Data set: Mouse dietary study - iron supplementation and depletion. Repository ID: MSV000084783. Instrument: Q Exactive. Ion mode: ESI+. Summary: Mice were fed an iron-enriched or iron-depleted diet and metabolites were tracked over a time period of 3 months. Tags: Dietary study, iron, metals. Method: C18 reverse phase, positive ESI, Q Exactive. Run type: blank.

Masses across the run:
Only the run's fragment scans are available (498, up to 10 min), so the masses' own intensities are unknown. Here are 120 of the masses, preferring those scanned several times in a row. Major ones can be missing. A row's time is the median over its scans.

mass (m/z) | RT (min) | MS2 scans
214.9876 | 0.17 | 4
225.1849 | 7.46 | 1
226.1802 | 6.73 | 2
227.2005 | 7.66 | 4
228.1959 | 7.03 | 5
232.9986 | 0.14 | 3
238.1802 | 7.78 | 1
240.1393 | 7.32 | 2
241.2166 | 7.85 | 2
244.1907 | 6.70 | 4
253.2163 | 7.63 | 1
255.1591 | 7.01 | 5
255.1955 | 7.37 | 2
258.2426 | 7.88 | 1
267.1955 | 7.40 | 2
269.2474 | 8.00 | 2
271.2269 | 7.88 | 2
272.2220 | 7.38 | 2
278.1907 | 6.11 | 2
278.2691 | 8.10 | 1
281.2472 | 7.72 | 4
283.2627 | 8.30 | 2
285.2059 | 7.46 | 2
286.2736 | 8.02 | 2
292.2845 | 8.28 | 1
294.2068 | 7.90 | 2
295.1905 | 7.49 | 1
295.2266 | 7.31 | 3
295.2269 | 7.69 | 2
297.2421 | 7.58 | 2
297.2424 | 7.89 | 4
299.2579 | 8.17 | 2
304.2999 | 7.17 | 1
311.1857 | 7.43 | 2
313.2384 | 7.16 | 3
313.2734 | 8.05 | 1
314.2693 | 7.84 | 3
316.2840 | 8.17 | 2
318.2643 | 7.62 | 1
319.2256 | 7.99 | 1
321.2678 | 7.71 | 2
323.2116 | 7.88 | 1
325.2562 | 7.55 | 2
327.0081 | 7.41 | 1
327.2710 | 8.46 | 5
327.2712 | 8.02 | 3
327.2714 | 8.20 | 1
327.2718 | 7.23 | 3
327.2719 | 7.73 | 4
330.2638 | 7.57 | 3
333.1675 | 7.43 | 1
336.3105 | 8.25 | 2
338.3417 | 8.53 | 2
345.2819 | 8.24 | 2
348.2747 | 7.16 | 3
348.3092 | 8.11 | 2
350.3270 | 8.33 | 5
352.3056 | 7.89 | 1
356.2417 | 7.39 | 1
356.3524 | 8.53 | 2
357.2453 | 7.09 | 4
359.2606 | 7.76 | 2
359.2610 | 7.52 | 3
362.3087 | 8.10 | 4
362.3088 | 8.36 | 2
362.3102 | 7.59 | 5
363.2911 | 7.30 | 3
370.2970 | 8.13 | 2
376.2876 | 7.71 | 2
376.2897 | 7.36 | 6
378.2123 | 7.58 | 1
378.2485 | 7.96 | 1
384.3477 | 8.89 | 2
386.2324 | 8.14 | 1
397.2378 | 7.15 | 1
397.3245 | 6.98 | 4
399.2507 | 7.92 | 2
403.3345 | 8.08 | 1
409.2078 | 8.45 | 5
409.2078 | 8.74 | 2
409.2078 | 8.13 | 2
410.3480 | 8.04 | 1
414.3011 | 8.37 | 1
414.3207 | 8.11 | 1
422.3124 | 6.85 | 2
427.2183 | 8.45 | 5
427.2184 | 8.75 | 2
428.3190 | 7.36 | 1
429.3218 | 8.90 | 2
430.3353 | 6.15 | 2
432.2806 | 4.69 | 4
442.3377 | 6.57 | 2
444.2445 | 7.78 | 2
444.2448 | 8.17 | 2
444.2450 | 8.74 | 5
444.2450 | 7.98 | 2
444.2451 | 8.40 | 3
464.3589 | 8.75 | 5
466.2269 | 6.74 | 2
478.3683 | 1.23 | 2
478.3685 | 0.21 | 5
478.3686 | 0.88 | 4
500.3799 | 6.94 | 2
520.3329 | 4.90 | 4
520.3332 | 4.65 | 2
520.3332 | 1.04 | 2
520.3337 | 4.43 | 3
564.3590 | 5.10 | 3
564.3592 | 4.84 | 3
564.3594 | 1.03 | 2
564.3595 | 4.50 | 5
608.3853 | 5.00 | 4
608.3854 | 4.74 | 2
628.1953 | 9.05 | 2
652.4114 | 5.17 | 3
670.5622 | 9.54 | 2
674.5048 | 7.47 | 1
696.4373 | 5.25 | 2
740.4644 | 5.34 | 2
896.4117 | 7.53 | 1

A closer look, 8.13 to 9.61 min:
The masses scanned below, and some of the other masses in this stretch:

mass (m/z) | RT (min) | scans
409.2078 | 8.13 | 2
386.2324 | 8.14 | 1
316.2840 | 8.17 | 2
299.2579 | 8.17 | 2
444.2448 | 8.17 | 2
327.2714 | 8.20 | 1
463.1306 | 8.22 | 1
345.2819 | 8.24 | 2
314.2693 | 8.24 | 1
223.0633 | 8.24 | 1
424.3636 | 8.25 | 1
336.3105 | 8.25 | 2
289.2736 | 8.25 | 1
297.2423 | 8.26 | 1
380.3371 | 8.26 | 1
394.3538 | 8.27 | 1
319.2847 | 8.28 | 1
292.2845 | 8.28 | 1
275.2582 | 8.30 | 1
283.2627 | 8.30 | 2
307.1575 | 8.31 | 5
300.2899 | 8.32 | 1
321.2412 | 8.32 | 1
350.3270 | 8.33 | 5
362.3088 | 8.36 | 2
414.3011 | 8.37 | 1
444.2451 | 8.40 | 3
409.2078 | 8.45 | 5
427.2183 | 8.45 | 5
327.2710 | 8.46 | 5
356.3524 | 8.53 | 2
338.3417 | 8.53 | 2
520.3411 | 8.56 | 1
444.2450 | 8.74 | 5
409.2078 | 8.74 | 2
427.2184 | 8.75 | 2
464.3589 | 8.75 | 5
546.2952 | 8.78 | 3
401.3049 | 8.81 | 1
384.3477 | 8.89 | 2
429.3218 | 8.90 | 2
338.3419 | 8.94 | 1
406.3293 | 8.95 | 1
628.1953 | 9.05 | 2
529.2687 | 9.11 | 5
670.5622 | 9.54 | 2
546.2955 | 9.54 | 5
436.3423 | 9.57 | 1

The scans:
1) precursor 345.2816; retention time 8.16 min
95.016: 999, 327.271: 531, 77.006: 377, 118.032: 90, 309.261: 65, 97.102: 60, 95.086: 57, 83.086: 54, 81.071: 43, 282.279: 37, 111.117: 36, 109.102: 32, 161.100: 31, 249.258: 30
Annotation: Formula candidates: C20H41O2S+, score 0.88. If right, neutral C20H40O2S, [M+H]+. Assuming C20H41O2S+: fragments: 327.271 C20H39OS+, 309.261 C20H37S+, 97.102 C7H13+, 95.086 C7H11+, 95.016 C2H7O2S+, 83.086 C6H11+, 81.071 C6H9+, 77.006 C2H5OS+. Neutral losses: H2O to 327.271.

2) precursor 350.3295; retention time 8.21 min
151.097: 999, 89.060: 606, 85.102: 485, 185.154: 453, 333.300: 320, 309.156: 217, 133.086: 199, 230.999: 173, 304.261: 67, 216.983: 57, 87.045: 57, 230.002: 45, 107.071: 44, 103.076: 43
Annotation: Small ions: 89.060 C4H9O2+, 87.045 C4H7O2+, 85.102 C6H13+.

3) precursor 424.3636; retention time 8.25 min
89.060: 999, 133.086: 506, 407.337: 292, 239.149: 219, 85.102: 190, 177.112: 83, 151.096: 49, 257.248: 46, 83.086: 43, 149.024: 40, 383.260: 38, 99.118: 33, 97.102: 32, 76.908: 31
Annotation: Likely Laureth-5, CCCCCCCCCCCCOCCOCCOCCOCCOCCO or a close isomer (C22H46O6, [M+NH4]+). Likely class: Organooxygen compounds.
Annotated peaks:
  83.086 C6H11+
  85.102 C6H13+
  151.096 C6H15O4+
  239.149 C10H23O6+
  407.337 C22H47O6+

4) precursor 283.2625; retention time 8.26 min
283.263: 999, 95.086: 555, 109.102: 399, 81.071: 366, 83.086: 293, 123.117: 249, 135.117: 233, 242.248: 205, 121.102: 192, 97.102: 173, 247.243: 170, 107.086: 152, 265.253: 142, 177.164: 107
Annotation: C18H34O2, [M+H]+: FA 18:1 or an isomer (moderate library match). (fatty acid).
Annotated peaks:
  81.071 C6H9+
  83.086 C6H11+
  95.086 C7H11+
  97.102 C7H13+
  107.086 C8H11+
  109.102 C8H13+
  121.102 C9H13+
  123.117 C9H15+
  135.117 C10H15+
  247.243 C18H31+
  265.253 C18H33O+
  283.263 precursor

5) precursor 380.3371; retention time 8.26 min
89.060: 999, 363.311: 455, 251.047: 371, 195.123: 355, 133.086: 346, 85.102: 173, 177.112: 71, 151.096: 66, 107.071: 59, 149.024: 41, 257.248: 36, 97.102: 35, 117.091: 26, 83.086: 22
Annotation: Likely 3,6,9,12-Tetraoxatetracosan-1-ol, CCCCCCCCCCCCOCCOCCOCCOCCO or a close isomer (C20H42O5, [M+NH4]+). Likely class: Organooxygen compounds.
Annotated peaks:
  85.102 C6H13+
  107.071 C4H11O3+
  151.096 C6H15O4+
  195.123 C8H19O5+
  363.311 C20H43O5+

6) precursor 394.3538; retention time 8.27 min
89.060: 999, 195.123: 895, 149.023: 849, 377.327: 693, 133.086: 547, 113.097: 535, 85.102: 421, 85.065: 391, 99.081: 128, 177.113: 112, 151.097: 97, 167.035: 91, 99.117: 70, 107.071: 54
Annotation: Likely formula C21H44O5 ([M+NH4]+, ion C21H48NO5+). Likely class: Organooxygen compounds.
Annotated peaks:
  85.065 C5H9O+
  85.102 C6H13+
  99.081 C6H11O+
  99.117 C7H15+
  107.071 C4H11O3+
  113.097 C7H13O+
  151.097 C6H15O4+
  195.123 C8H19O5+
  377.327 C21H45O5+
Candidates for C21H44O5 [M+NH4]+, with the chance of each:
  2-[2-[2-(2-tridecoxyethoxy)ethoxy]ethoxy]ethanol, CCCCCCCCCCCCCOCCOCCOCCOCCO 39%
  2-[2-[2-[2-(11-methyldodecoxy)ethoxy]ethoxy]ethoxy]ethanol, CC(C)CCCCCCCCCCOCCOCCOCCOCCO 11%
  CCCCCCCCCC(C)CCOCCOCCOCCOCCO (in silico) 3%
  other 47%

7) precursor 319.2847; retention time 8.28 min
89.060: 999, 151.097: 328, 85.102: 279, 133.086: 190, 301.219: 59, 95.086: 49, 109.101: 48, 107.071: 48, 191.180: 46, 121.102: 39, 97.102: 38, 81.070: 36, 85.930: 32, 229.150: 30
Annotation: C18H38O4, [M+H]+: Triethylene Glycol Monododecyl Ether or an isomer (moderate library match). O(CCCCCCCCCCCC)CCOCCOCCO Chain isomers are possible.
Annotated peaks:
  85.102 C6H13+
  97.102 C7H13+
  107.071 C4H11O3+
  151.097 C6H15O4+

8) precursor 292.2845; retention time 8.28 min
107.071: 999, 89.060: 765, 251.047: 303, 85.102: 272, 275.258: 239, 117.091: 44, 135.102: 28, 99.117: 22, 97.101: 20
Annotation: [M+NH4]+ of C16H34O3; a weak lead is 2-(2-dodecoxyethoxy)ethanol, CCCCCCCCCCCCOCCOCCO or something close to it. Likely class: Organooxygen compounds.
Annotated peaks:
  85.102 C6H13+
  107.071 C4H11O3+
  117.091 C6H13O2+
  275.258 C16H35O3+

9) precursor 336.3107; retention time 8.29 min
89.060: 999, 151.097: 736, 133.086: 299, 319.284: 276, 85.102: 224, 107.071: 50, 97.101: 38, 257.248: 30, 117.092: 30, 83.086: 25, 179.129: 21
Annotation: Elutes with scan 7, and the two masses fit one molecule, C18H38O4, as [M+H]+ there and [M+NH4]+ here. Likely Triethylene Glycol Monododecyl Ether, CCCCCCCCCCCCOCCOCCOCCO or a close isomer (C18H38O4, [M+NH4]+). Likely class: Organooxygen compounds.
Annotated peaks:
  85.102 C6H13+
  107.071 C4H11O3+
  151.097 C6H15O4+
  319.284 C18H39O4+

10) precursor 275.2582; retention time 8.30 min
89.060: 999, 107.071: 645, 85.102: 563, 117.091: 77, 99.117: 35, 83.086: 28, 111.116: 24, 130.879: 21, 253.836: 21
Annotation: Elutes with scan 8, and together they fit one molecule, C16H34O3, as [M+NH4]+ there and [M+H]+ here. So this ion is probably C16H35O3+.
Annotated peaks:
  85.102 C6H13+
  107.071 C4H11O3+
  117.091 C6H13O2+

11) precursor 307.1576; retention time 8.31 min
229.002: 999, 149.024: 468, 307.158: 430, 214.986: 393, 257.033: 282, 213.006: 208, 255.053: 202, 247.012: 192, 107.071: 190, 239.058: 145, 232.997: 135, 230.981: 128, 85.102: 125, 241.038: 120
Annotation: Small ions: 107.071 C4H11O3+, 85.102 C6H13+.

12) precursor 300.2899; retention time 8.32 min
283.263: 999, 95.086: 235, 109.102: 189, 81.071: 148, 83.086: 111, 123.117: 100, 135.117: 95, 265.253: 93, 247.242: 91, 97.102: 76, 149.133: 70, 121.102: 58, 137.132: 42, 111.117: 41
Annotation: Comes out with scan 4, and the two masses fit one molecule, C18H34O2, as [M+H]+ there and [M+NH4]+ here. The ion is then C18H38NO2+.
Annotated peaks:
  81.071 C6H9+
  83.086 C6H11+
  95.086 C7H11+
  97.102 C7H13+
  109.102 C8H13+
  111.117 C8H15+
  121.102 C9H13+
  123.117 C9H15+
  135.117 C10H15+
  137.132 C10H17+
  149.133 C11H17+
  247.242 C18H31+
  265.253 C18H33O+
  283.263 C18H35O2+

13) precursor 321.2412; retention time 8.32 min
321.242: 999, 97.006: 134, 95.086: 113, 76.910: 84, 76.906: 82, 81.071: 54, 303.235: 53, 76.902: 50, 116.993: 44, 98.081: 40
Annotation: Ion formula probably C18H34NaO3+. This ion alone may not settle the call.

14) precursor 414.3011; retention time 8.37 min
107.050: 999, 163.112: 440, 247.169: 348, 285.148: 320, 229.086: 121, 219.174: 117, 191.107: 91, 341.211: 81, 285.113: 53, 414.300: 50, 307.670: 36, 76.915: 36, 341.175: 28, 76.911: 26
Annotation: Likely formula C26H36O3 ([M+NH4]+, ion C26H40NO3+).
Annotated peaks:
  107.050 C7H7O+
  163.112 C11H15O+
  191.107 C12H15O2+
  219.174 C15H23O+
  229.086 C14H13O3+
  247.169 C16H23O2+
  285.148 C18H21O3+
  341.211 C22H29O3+
  414.300 precursor

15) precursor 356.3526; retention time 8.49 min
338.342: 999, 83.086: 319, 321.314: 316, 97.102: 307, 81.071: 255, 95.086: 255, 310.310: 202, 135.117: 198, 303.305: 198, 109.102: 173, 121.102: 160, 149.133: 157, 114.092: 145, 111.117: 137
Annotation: Likely formula C22H45NO2 ([M+H]+, ion C22H46NO2+). Likely class: Fatty Acyls.
Annotated peaks:
  81.071 C6H9+
  83.086 C6H11+
  95.086 C7H11+
  97.102 C7H13+
  109.102 C8H13+
  111.117 C8H15+
  114.092 C6H12NO+
  121.102 C9H13+
  135.117 C10H15+
  149.133 C11H17+
  303.305 C22H39+
  310.310 C20H40NO+
  338.342 C22H44NO+

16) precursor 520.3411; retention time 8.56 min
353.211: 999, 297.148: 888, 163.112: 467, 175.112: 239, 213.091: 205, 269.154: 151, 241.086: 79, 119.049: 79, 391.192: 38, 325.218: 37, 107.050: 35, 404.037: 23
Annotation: Likely formula C33H42O4 ([M+NH4]+, ion C33H46NO4+).
Annotated peaks:
  119.049 C8H7O+
  163.112 C11H15O+
  175.112 C12H15O+
  213.091 C14H13O2+
  241.086 C15H13O3+
  269.154 C18H21O2+
  297.148 C19H21O3+
  353.211 C23H29O3+

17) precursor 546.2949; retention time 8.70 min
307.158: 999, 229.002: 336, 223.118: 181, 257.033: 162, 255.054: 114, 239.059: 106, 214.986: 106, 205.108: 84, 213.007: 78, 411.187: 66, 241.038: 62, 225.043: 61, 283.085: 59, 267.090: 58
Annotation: Formula candidates: C23H48NO11S+, score 0.84. Assuming C23H48NO11S+: assigned product ions: 411.187 C17H31O11+, 307.158 C14H27O5S+, 283.085 C10H19O7S+, 267.090 C10H19O6S+, 257.033 C7H13O8S+, 255.054 C8H15O7S+, 239.059 C8H15O6S+, 229.002 C5H9O8S+, 225.043 C7H13O6S+, 223.118 C9H19O6+, 214.986 C4H7O8S+, 213.007 C5H9O7S+, 205.108 C9H17O5+.

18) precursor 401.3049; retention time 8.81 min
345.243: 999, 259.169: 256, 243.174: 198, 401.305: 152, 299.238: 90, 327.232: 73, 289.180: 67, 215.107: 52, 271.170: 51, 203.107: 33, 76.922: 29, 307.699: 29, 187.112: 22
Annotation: Likely formula C26H40O3 ([M+H]+, ion C26H41O3+).
Annotated peaks:
  215.107 C14H15O2+
  243.174 C17H23O+
  259.169 C17H23O2+
  271.170 C18H23O2+
  289.180 C18H25O3+
  299.238 C21H31O+
  327.232 C22H31O2+
  345.243 C22H33O3+
  401.305 precursor

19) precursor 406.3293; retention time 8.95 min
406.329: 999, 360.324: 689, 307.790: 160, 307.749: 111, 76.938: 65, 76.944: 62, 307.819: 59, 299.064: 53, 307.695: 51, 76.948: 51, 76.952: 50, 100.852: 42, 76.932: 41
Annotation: Ion formula C23H45NNaO3+; adduct and structure open. This ion alone may not settle the call.
Annotated peaks:
  360.324 C22H43NNaO+
  406.329 precursor

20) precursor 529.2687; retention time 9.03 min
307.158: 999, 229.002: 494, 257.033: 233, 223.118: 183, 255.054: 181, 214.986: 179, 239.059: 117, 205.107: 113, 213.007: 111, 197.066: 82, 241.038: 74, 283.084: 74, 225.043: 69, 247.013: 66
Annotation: Formula candidates: C23H45O11S+, score 0.12.

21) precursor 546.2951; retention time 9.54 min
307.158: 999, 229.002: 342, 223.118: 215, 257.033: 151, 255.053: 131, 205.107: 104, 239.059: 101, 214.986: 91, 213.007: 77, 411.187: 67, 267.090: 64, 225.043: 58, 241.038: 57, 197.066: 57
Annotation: Formula candidates: C23H48NO11S+, score 0.84. If right, neutral C23H44O11S, [M+NH4]+. Assuming C23H48NO11S+: fragment formulas: 411.187 C17H31O11+, 307.158 C14H27O5S+, 267.090 C10H19O6S+, 257.033 C7H13O8S+, 255.053 C8H15O7S+, 241.038 C7H13O7S+, 239.059 C8H15O6S+, 229.002 C5H9O8S+, 225.043 C7H13O6S+, 223.118 C9H19O6+, 214.986 C4H7O8S+, 213.007 C5H9O7S+, 205.107 C9H17O5+, 197.066 C6H13O7+.

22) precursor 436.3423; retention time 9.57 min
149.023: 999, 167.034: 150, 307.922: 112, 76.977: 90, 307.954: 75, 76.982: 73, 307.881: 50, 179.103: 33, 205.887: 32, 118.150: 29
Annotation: Ion formula C26H46NO4+; adduct and structure open. Likely class: Benzene and substituted derivatives.
Annotated peaks:
  149.023 C8H5O3+
  167.034 C8H7O4+
Candidates for C26H42O4 [M+NH4]+, with the chance of each:
  Dinonyl phthalate, CCCCCCCCCOC(=O)c1ccccc1C(=O)OCCCCCCCCC 17%
  2-octadecoxycarbonylbenzoic acid, CCCCCCCCCCCCCCCCCCOC(=O)c1ccccc1C(=O)O 9%
  Octyl decyl phthalate, CCCCCCCCCCOC(=O)c1ccccc1C(=O)OCCCCCCCC 6%
  bis(2-ethylheptyl) benzene-1,2-dicarboxylate, CCCCCC(CC)COC(=O)c1ccccc1C(=O)OCC(CC)CCCCC 5%
  2-(16-methylheptadecan-7-yloxycarbonyl)benzoic acid, CCCCCCC(CCCCCCCCC(C)C)OC(=O)c1ccccc1C(=O)O 5%
  other 58%

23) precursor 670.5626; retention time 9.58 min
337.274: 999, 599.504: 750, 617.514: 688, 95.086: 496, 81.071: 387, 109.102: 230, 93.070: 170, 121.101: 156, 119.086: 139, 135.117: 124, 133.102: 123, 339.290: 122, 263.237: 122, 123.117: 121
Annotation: Likely formula C39H72O7 ([M+NH4]+, ion C39H76NO7+).
Annotated peaks:
  81.071 C6H9+
  93.070 C7H9+
  95.086 C7H11+
  109.102 C8H13+
  119.086 C9H11+
  121.101 C9H13+
  123.117 C9H15+
  133.102 C10H13+
  135.117 C10H15+
  263.237 C18H31O+
  337.274 C21H37O3+
  339.290 C21H39O3+
  599.504 C39H67O4+
  617.514 C39H69O5+

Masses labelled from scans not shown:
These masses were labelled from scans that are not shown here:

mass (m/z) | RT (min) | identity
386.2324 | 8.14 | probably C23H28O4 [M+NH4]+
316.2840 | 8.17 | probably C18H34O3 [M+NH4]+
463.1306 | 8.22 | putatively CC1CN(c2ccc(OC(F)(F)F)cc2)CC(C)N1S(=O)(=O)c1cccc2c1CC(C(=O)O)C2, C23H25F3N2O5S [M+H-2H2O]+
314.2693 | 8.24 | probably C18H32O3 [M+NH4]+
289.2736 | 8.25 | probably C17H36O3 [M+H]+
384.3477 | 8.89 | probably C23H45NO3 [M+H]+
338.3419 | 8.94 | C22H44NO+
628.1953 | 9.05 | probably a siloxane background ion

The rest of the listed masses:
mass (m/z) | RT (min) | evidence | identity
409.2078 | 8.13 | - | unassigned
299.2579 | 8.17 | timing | probably [M+H]+ of the molecule that gives 316.2840 (C18H34O3)
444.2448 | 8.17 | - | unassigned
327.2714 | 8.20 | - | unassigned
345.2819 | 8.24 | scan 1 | unassigned
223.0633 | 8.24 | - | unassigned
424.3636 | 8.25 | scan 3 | likely Laureth-5 or an isomer, C22H46O6 [M+NH4]+, usually a lab contaminant
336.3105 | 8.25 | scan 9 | likely Triethylene Glycol Monododecyl Ether or an isomer, C18H38O4 [M+NH4]+, usually a lab contaminant
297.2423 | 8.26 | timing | probably [M+H]+ of the molecule that gives 314.2693 (C18H32O3)
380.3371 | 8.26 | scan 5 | likely 3,6,9,12-Tetraoxatetracosan-1-ol or an isomer, C20H42O5 [M+NH4]+, usually a lab contaminant
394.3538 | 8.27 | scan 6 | probably C21H44O5 [M+NH4]+
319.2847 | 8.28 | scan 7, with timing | probably [M+H]+ of the molecule that gives 336.3105 (likely Triethylene Glycol Monododecyl Ether or an isomer), usually a lab contaminant
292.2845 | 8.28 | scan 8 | tentatively 2-(2-dodecoxyethoxy)ethanol or an isomer, C16H34O3 [M+NH4]+, usually a lab contaminant
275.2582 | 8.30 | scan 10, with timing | probably [M+H]+ of the molecule that gives 292.2845 (tentatively 2-(2-dodecoxyethoxy)ethanol or an isomer), usually a lab contaminant
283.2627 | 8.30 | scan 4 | tentatively FA 18:1 or an isomer, C18H34O2 [M+H]+
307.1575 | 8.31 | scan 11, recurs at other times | unassigned (perhaps background, or a peak's tail)
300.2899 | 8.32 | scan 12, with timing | probably [M+NH4]+ of the molecule that gives 283.2627 (tentatively FA 18:1 or an isomer)
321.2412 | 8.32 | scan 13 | tentatively C18H34NaO3+
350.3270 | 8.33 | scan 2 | unassigned
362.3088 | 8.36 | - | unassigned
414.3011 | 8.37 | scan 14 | probably C26H36O3 [M+NH4]+
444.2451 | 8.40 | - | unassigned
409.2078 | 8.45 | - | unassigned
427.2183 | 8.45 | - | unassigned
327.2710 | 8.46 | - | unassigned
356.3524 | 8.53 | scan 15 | probably C22H45NO2 [M+H]+
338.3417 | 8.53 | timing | probably [M+H-H2O]+ of the molecule that gives 356.3524 (C22H45NO2)
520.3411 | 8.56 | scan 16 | probably C33H42O4 [M+NH4]+
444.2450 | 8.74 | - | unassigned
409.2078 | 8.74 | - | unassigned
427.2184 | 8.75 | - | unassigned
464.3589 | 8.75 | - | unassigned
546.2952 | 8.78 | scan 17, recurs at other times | unassigned (perhaps background, or a peak's tail)
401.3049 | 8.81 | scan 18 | probably C26H40O3 [M+H]+
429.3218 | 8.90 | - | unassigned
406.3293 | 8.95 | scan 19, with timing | probably [M+Na]+ of the molecule that gives 384.3477 (C23H45NO3)
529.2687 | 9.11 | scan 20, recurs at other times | unassigned (perhaps background, or a peak's tail)
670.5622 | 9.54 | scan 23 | probably C39H72O7 [M+NH4]+
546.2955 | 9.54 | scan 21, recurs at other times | unassigned (perhaps background, or a peak's tail)
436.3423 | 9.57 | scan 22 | C26H46NO4+

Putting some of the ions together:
- At 8.17 min, 2 masses probably come from one molecule, C18H34O3: 316.2840 [M+NH4]+ and 299.2579 [M+H]+.
- At 8.24 min, 2 masses probably come from one molecule, C18H32O3: 314.2693 [M+NH4]+ and 297.2423 [M+H]+.
- At 8.25 min, 2 masses probably come from one molecule, likely Triethylene Glycol Monododecyl Ether or an isomer (C18H38O4), usually a lab contaminant: 336.3105 [M+NH4]+ and 319.2847 [M+H]+.
- At 8.28 min, 2 masses probably come from one molecule, tentatively 2-(2-dodecoxyethoxy)ethanol or an isomer (C16H34O3), usually a lab contaminant: 292.2845 [M+NH4]+ and 275.2582 [M+H]+.
- At 8.30 min, 2 masses probably come from one molecule, tentatively FA 18:1 or an isomer (C18H34O2): 283.2627 [M+H]+ and 300.2899 [M+NH4]+.
- At 8.53 min, 2 masses probably come from one molecule, C22H45NO2: 356.3524 [M+H]+ and 338.3417 [M+H-H2O]+.
- At 8.89 min, 2 masses probably come from one molecule, C23H45NO3: 384.3477 [M+H]+ and 406.3293 [M+Na]+.